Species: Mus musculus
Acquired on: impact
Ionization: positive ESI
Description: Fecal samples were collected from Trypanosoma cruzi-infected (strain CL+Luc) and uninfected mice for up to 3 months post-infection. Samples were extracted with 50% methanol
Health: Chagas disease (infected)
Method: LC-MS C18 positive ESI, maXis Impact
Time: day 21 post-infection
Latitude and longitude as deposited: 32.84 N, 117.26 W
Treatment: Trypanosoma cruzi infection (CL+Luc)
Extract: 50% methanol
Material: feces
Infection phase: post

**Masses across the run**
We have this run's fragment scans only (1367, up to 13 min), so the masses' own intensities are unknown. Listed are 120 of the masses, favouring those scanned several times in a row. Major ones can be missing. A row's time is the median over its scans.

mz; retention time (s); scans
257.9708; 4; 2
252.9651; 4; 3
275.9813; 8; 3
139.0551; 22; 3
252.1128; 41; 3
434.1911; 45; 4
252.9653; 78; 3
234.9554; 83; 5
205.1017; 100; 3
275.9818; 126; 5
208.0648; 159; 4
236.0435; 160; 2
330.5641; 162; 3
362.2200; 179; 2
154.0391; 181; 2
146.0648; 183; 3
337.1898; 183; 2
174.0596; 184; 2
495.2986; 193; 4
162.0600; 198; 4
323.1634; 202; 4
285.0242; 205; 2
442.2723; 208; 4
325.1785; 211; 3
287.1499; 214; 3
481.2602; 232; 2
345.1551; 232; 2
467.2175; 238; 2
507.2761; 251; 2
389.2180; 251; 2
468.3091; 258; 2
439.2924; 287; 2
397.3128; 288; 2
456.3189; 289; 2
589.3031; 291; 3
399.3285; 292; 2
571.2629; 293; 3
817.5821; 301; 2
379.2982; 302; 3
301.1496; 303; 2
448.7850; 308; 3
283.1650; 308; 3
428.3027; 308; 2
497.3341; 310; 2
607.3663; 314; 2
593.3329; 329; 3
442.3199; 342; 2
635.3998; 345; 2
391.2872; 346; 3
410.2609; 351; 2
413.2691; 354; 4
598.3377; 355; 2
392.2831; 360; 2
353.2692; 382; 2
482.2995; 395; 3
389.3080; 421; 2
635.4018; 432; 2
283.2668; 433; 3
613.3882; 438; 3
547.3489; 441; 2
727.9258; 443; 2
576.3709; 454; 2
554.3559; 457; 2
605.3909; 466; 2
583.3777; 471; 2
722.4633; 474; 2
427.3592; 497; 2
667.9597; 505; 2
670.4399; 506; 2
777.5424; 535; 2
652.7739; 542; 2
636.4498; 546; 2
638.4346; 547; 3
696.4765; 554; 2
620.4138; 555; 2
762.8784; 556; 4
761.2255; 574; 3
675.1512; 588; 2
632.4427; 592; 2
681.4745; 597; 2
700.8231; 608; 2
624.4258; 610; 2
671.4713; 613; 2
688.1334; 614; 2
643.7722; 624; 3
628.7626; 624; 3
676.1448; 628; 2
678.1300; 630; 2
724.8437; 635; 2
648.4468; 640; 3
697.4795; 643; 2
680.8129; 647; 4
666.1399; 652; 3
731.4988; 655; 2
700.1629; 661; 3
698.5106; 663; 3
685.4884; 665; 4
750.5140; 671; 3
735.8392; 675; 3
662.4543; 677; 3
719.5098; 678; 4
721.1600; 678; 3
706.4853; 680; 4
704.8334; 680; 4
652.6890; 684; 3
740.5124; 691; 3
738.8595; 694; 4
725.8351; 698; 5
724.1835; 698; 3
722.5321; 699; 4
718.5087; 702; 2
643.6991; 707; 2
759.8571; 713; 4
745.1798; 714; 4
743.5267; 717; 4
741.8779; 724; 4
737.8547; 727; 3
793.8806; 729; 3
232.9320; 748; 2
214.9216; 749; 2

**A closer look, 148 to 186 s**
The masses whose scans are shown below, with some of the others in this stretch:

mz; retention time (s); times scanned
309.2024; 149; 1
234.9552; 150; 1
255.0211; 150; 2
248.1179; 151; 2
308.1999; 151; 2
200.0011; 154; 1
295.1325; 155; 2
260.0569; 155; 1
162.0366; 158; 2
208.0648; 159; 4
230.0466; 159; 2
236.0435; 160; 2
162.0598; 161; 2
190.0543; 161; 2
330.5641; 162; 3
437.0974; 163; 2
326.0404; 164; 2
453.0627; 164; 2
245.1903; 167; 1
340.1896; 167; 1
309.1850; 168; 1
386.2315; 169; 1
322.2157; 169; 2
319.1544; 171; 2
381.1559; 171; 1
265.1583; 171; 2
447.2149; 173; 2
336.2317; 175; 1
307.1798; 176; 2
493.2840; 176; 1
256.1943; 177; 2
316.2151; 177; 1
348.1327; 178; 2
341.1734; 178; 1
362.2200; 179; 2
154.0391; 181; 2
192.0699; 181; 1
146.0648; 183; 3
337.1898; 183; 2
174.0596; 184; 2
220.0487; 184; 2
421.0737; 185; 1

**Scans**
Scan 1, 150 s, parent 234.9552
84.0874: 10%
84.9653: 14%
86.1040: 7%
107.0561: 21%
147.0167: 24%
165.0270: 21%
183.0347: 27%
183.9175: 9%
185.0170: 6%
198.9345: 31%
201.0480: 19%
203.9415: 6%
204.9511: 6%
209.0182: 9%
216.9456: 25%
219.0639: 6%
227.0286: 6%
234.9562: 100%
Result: Reads as inorganic or metal-containing ion. A better scan would help confirm this. Estimated probability 0.76.

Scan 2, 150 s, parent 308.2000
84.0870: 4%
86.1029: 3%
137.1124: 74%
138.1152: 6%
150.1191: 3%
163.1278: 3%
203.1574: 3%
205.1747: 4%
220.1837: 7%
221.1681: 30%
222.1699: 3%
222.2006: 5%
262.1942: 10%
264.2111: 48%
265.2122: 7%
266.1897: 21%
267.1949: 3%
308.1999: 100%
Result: Tentative composition C16H26N3O3+. A better scan would help confirm this.

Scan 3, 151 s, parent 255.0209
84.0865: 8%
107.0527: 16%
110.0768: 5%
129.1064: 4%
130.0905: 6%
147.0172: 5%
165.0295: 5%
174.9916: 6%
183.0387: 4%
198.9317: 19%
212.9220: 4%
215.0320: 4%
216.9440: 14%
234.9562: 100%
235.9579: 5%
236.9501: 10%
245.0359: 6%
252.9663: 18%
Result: Reads as inorganic or metal-containing ion. Estimated probability 0.80.

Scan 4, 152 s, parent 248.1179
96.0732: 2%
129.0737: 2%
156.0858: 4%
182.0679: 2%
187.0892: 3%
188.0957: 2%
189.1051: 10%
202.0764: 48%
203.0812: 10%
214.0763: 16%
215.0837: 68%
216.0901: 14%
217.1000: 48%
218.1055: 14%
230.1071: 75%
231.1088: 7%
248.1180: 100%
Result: Precursor loses H2O to 230.1071, C2H6O to 202.0764.

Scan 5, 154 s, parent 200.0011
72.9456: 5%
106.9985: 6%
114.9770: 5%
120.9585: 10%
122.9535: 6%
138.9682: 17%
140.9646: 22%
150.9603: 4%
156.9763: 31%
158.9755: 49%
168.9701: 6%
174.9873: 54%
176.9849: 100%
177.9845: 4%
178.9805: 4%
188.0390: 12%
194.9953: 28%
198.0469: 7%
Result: Reads as inorganic or metal-containing ion. Estimated probability 0.80.

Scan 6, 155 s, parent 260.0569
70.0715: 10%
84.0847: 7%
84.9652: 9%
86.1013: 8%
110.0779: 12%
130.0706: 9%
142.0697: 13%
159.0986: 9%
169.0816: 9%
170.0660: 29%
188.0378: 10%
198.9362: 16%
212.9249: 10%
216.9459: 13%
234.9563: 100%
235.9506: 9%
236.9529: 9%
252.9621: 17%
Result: Likely iron adduct ion: FeC7H19NO4Na+. Estimated probability 0.61.

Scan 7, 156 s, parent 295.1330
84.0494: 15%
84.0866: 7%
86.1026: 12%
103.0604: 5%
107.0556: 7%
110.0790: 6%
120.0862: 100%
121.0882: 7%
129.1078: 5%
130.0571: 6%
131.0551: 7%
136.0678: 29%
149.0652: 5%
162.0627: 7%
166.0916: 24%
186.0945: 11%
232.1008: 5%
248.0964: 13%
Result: Tentative composition C14H19N2O5+. A better scan would help confirm this.

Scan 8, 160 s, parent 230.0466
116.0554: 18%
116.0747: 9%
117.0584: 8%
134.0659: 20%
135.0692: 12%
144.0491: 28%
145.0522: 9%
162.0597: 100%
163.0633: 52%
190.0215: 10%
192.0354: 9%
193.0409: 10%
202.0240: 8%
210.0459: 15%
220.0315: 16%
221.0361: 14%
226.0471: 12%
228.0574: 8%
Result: Tentative composition C7H13NNaO4S+. This ion alone may not settle the call. Much of the strong signal is not assigned to this ion.

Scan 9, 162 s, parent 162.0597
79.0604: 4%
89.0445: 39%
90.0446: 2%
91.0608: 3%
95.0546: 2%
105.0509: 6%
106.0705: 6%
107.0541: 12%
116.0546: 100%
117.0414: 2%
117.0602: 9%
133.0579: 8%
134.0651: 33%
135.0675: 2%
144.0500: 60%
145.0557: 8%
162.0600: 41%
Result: Ion C6H12NO2S+, likely [M+H]+ of C6H11NO2S; structure open. A better scan would help confirm this. Estimated probability 0.76.
Annotated peaks: m/z 106.0705 C4H12NS+; m/z 107.0541 C4H11OS+; m/z 116.0546 C5H10NS+; m/z 134.0651 C5H12NOS+; m/z 144.0500 C6H10NOS+; m/z 162.0600 precursor

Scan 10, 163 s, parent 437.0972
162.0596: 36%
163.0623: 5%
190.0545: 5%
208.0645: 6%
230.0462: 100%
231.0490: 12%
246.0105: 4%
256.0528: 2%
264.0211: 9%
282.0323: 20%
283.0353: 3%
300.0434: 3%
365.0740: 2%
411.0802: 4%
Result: Tentative composition C20H18N2NaO8+. Estimated probability 0.87.
Annotated peaks: m/z 230.0462 C12H8NO4+

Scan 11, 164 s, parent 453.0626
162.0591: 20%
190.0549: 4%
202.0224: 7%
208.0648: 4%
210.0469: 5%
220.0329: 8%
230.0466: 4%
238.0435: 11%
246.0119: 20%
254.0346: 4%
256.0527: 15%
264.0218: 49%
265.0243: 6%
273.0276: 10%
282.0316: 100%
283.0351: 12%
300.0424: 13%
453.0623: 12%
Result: Tentative formulas, best first: C18H17N2O10S+ 0.23.

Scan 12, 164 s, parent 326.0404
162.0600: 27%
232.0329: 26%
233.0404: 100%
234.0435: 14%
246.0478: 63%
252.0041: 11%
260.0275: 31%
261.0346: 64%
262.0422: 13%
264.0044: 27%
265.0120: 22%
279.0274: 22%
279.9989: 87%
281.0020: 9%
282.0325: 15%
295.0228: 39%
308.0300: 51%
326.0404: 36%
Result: [M+H]+ of C11H11N5O3S2, probably Urothion, CSc1c(C(O)CO)sc2nc3nc(N)[nH]c(=O)c3nc12. Estimated probability 0.80.
Annotated peaks: m/z 308.0300 C11H10N5O2S2+; m/z 326.0404 precursor
Ranked candidates for C11H11N5O3S2 [M+H]+: Urothion, CSc1c(C(O)CO)sc2nc3nc(N)[nH]c(=O)c3nc12 0.80; other 0.20

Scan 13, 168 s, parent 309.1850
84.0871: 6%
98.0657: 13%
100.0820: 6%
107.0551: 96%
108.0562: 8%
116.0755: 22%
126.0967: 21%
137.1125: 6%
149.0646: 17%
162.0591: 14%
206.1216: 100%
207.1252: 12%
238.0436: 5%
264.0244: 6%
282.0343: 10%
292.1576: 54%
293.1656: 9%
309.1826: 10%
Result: Tentative composition C16H25N2O4+. A better scan would help confirm this. Much of the strong signal is not assigned to this ion.

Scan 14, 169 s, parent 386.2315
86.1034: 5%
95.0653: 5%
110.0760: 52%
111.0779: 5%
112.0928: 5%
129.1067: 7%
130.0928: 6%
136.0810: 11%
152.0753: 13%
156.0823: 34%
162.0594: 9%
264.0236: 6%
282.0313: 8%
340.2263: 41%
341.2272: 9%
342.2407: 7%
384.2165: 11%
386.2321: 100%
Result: Tentative composition C18H32N3O6+. A better scan would help confirm this.

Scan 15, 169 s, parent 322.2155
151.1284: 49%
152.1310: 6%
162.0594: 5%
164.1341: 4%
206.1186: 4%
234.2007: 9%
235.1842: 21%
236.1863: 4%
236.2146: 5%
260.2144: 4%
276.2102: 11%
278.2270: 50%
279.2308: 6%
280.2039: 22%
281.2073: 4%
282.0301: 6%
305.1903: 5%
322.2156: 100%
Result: Precursor loses C2H2O to 280.2039, CO2 to 278.2270, CH2O2 to 276.2102.

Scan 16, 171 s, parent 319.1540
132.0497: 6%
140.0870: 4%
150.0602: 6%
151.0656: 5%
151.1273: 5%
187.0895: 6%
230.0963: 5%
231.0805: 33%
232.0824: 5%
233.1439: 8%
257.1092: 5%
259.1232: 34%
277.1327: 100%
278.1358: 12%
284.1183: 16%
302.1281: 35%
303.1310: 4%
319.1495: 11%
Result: Tentative composition C14H19N6O3+. A better scan would help confirm this. Estimated probability 0.73.
Annotated peaks: m/z 187.0895 C11H11N2O+; m/z 277.1327 C13H17N4O3+; m/z 284.1183 C14H14N5O2+; m/z 302.1281 C14H16N5O3+; m/z 319.1495 precursor

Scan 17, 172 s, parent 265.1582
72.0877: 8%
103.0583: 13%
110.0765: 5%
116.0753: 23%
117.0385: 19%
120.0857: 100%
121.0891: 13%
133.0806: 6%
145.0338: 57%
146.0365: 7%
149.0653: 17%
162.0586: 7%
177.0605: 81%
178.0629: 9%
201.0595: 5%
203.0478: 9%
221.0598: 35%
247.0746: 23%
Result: Ion C14H21N2O3+, likely [M+H]+ of C14H20N2O3; structure open. Much of the strong signal is not assigned to this ion.

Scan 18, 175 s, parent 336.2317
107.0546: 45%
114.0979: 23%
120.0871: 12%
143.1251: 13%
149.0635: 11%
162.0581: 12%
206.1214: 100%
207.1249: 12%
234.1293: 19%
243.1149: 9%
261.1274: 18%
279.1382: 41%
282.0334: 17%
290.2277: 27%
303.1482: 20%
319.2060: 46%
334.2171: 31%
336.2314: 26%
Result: Tentative composition C18H30N3O3+. Much of the strong signal is not assigned to this ion.

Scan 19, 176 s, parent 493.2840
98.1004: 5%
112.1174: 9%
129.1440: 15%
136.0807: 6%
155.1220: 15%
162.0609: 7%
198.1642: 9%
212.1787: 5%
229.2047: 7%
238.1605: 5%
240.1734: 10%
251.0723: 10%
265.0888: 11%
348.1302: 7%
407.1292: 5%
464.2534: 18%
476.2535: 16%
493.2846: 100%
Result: [M+H]+ of C28H36N4O4; a weak lead is O=C1C2c3cc(ccc3OC2c2ccc(O)cc2)C2CC(O)=NCCCN1CCCCNCCCN2 or something close to it. Estimated probability 0.51.
Annotated peaks: m/z 229.2047 C11H25N4O+; m/z 238.1605 C17H20N+; m/z 251.0723 C16H11O3+; m/z 265.0888 C17H13O3+; m/z 464.2534 C27H34N3O4+; m/z 476.2535 C28H34N3O4+; m/z 493.2846 precursor
Ranked candidates for C28H36N4O4 [M+H]+: O=C1C2c3cc(ccc3OC2c2ccc(O)cc2)C2CC(O)=NCCCN1CCCCNCCCN2 0.42; O=C1CC2NCCCNCCCCN(CCCN1)C(=O)C1c3c(cccc32)OC1c1ccc(O)cc1 0.13; O=C1CC2NCCCNCCCCN(CCCN1)C(=O)C=Cc1ccc(O)c(c1)Oc1ccc2cc1 0.06; other 0.39

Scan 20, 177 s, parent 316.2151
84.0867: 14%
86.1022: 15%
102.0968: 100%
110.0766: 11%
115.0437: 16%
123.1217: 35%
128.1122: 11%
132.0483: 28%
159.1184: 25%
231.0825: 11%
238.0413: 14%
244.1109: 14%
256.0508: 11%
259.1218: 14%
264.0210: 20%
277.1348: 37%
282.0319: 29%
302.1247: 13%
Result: Tentative composition C16H30NO5+. A better scan would help confirm this. Much of the strong signal is not assigned to this ion.

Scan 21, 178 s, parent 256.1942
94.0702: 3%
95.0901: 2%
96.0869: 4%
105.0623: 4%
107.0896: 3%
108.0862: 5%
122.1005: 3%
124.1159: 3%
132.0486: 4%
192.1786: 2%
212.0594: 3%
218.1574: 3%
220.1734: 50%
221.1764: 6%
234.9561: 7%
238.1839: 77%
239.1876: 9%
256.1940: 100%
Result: Tentative composition C14H26NO3+. A better scan would help confirm this.

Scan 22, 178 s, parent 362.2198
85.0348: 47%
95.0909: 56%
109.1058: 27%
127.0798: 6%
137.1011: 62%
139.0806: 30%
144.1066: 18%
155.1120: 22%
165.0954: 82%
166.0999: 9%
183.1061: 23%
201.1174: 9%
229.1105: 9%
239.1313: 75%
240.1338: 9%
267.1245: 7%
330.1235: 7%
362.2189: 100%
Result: Tentative composition C17H32NO7+. Much of the strong signal is not assigned to this ion.

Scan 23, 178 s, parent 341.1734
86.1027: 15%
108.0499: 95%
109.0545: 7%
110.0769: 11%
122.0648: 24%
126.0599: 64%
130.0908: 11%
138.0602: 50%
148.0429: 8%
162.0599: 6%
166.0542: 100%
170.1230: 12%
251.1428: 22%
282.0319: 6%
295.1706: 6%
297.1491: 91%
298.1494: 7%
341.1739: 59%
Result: Reads as metal adduct ion. Estimated probability 0.56.

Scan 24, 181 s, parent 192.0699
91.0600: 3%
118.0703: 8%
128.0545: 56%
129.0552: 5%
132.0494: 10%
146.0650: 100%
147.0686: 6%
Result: [M+H]+ of C7H13NO3S; best candidate, uncertain: N-acetyl-dl-methionine, CSCCC(NC(C)=O)C(=O)O. Estimated probability 0.52. Class: Carboxylic acids and derivatives.
Annotated peaks: m/z 118.0703 C5H12NS+; m/z 128.0545 C6H10NS+; m/z 132.0494 C5H10NOS+; m/z 146.0650 C6H12NOS+
Ranked candidates for C7H13NO3S [M+H]+: N-acetyl-dl-methionine, CSCCC(NC(C)=O)C(=O)O 0.52; CC(=O)CNC(CCS)C(=O)O 0.05; other 0.43

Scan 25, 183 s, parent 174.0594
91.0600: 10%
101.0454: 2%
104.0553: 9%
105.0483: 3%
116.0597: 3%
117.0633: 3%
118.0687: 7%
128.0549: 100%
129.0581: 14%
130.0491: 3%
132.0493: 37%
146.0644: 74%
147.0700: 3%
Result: Elutes with scan 24, and together they fit one molecule, C7H13NO3S, as [M+H]+ there and [M+H-H2O]+ here. The ion is then C7H12NO2S+.
Annotated peaks: m/z 118.0687 C5H12NS+; m/z 128.0549 C6H10NS+; m/z 132.0493 C5H10NOS+; m/z 146.0644 C6H12NOS+
Ranked candidates for C7H13NO3S [M+H-H2O]+: N-acetyl-dl-methionine, CSCCC(NC(C)=O)C(=O)O 0.21; other 0.79

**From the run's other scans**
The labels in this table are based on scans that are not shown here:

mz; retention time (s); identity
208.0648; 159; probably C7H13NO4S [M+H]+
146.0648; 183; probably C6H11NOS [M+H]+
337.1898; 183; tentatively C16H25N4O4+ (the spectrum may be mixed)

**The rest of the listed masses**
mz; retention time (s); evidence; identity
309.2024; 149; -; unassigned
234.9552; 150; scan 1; probably an inorganic or metal-containing ion
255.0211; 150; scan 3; probably an inorganic or metal-containing ion
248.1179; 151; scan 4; unassigned
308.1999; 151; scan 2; tentatively C16H26N3O3+
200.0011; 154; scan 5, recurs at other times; probably an inorganic or metal-containing ion (perhaps background, or a peak's tail)
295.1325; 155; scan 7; tentatively C14H19N2O5+
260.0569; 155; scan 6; probably an iron adduct ion
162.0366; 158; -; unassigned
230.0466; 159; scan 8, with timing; probably [M+Na]+ of the molecule that gives 208.0648 (C7H13NO4S)
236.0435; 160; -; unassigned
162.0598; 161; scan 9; probably C6H11NO2S [M+H]+
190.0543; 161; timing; probably [M+H-H2O]+ of the molecule that gives 208.0648 (C7H13NO4S)
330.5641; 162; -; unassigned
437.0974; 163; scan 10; tentatively C20H18N2NaO8+
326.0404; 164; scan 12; likely Urothion, C11H11N5O3S2 [M+H]+
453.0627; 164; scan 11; unassigned
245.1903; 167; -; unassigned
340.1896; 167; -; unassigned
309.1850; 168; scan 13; tentatively C16H25N2O4+ (the spectrum may be mixed)
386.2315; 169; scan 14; tentatively C18H32N3O6+
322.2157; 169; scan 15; unassigned
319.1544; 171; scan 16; tentatively C14H19N6O3+
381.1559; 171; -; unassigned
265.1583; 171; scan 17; probably C14H20N2O3 [M+H]+ (the spectrum may be mixed)
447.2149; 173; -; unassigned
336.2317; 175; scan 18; tentatively C18H30N3O3+ (the spectrum may be mixed)
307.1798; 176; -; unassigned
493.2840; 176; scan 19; tentatively O=C1C2c3cc(ccc3OC2c2ccc(O)cc2)C2CC(O)=NCCCN1CCCCNCCCN2 or an isomer, C28H36N4O4 [M+H]+
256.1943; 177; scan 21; tentatively C14H26NO3+
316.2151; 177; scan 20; tentatively C16H30NO5+ (the spectrum may be mixed)
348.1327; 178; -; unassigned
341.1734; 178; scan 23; probably a metal adduct ion
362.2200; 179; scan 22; tentatively C17H32NO7+ (the spectrum may be mixed)
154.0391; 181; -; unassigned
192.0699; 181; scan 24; tentatively N-acetyl-dl-methionine, C7H13NO3S [M+H]+
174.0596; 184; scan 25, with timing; probably [M+H-H2O]+ of the molecule that gives 192.0699 (tentatively N-acetyl-dl-methionine)
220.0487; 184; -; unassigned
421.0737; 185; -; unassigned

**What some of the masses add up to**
- At 159 s, 3 masses probably come from one molecule, C7H13NO4S: 208.0648 [M+H]+, 230.0466 [M+Na]+ and 190.0543 [M+H-H2O]+.
- At 181 s, 2 masses probably come from one molecule, tentatively N-acetyl-dl-methionine (C7H13NO3S): 192.0699 [M+H]+ and 174.0596 [M+H-H2O]+.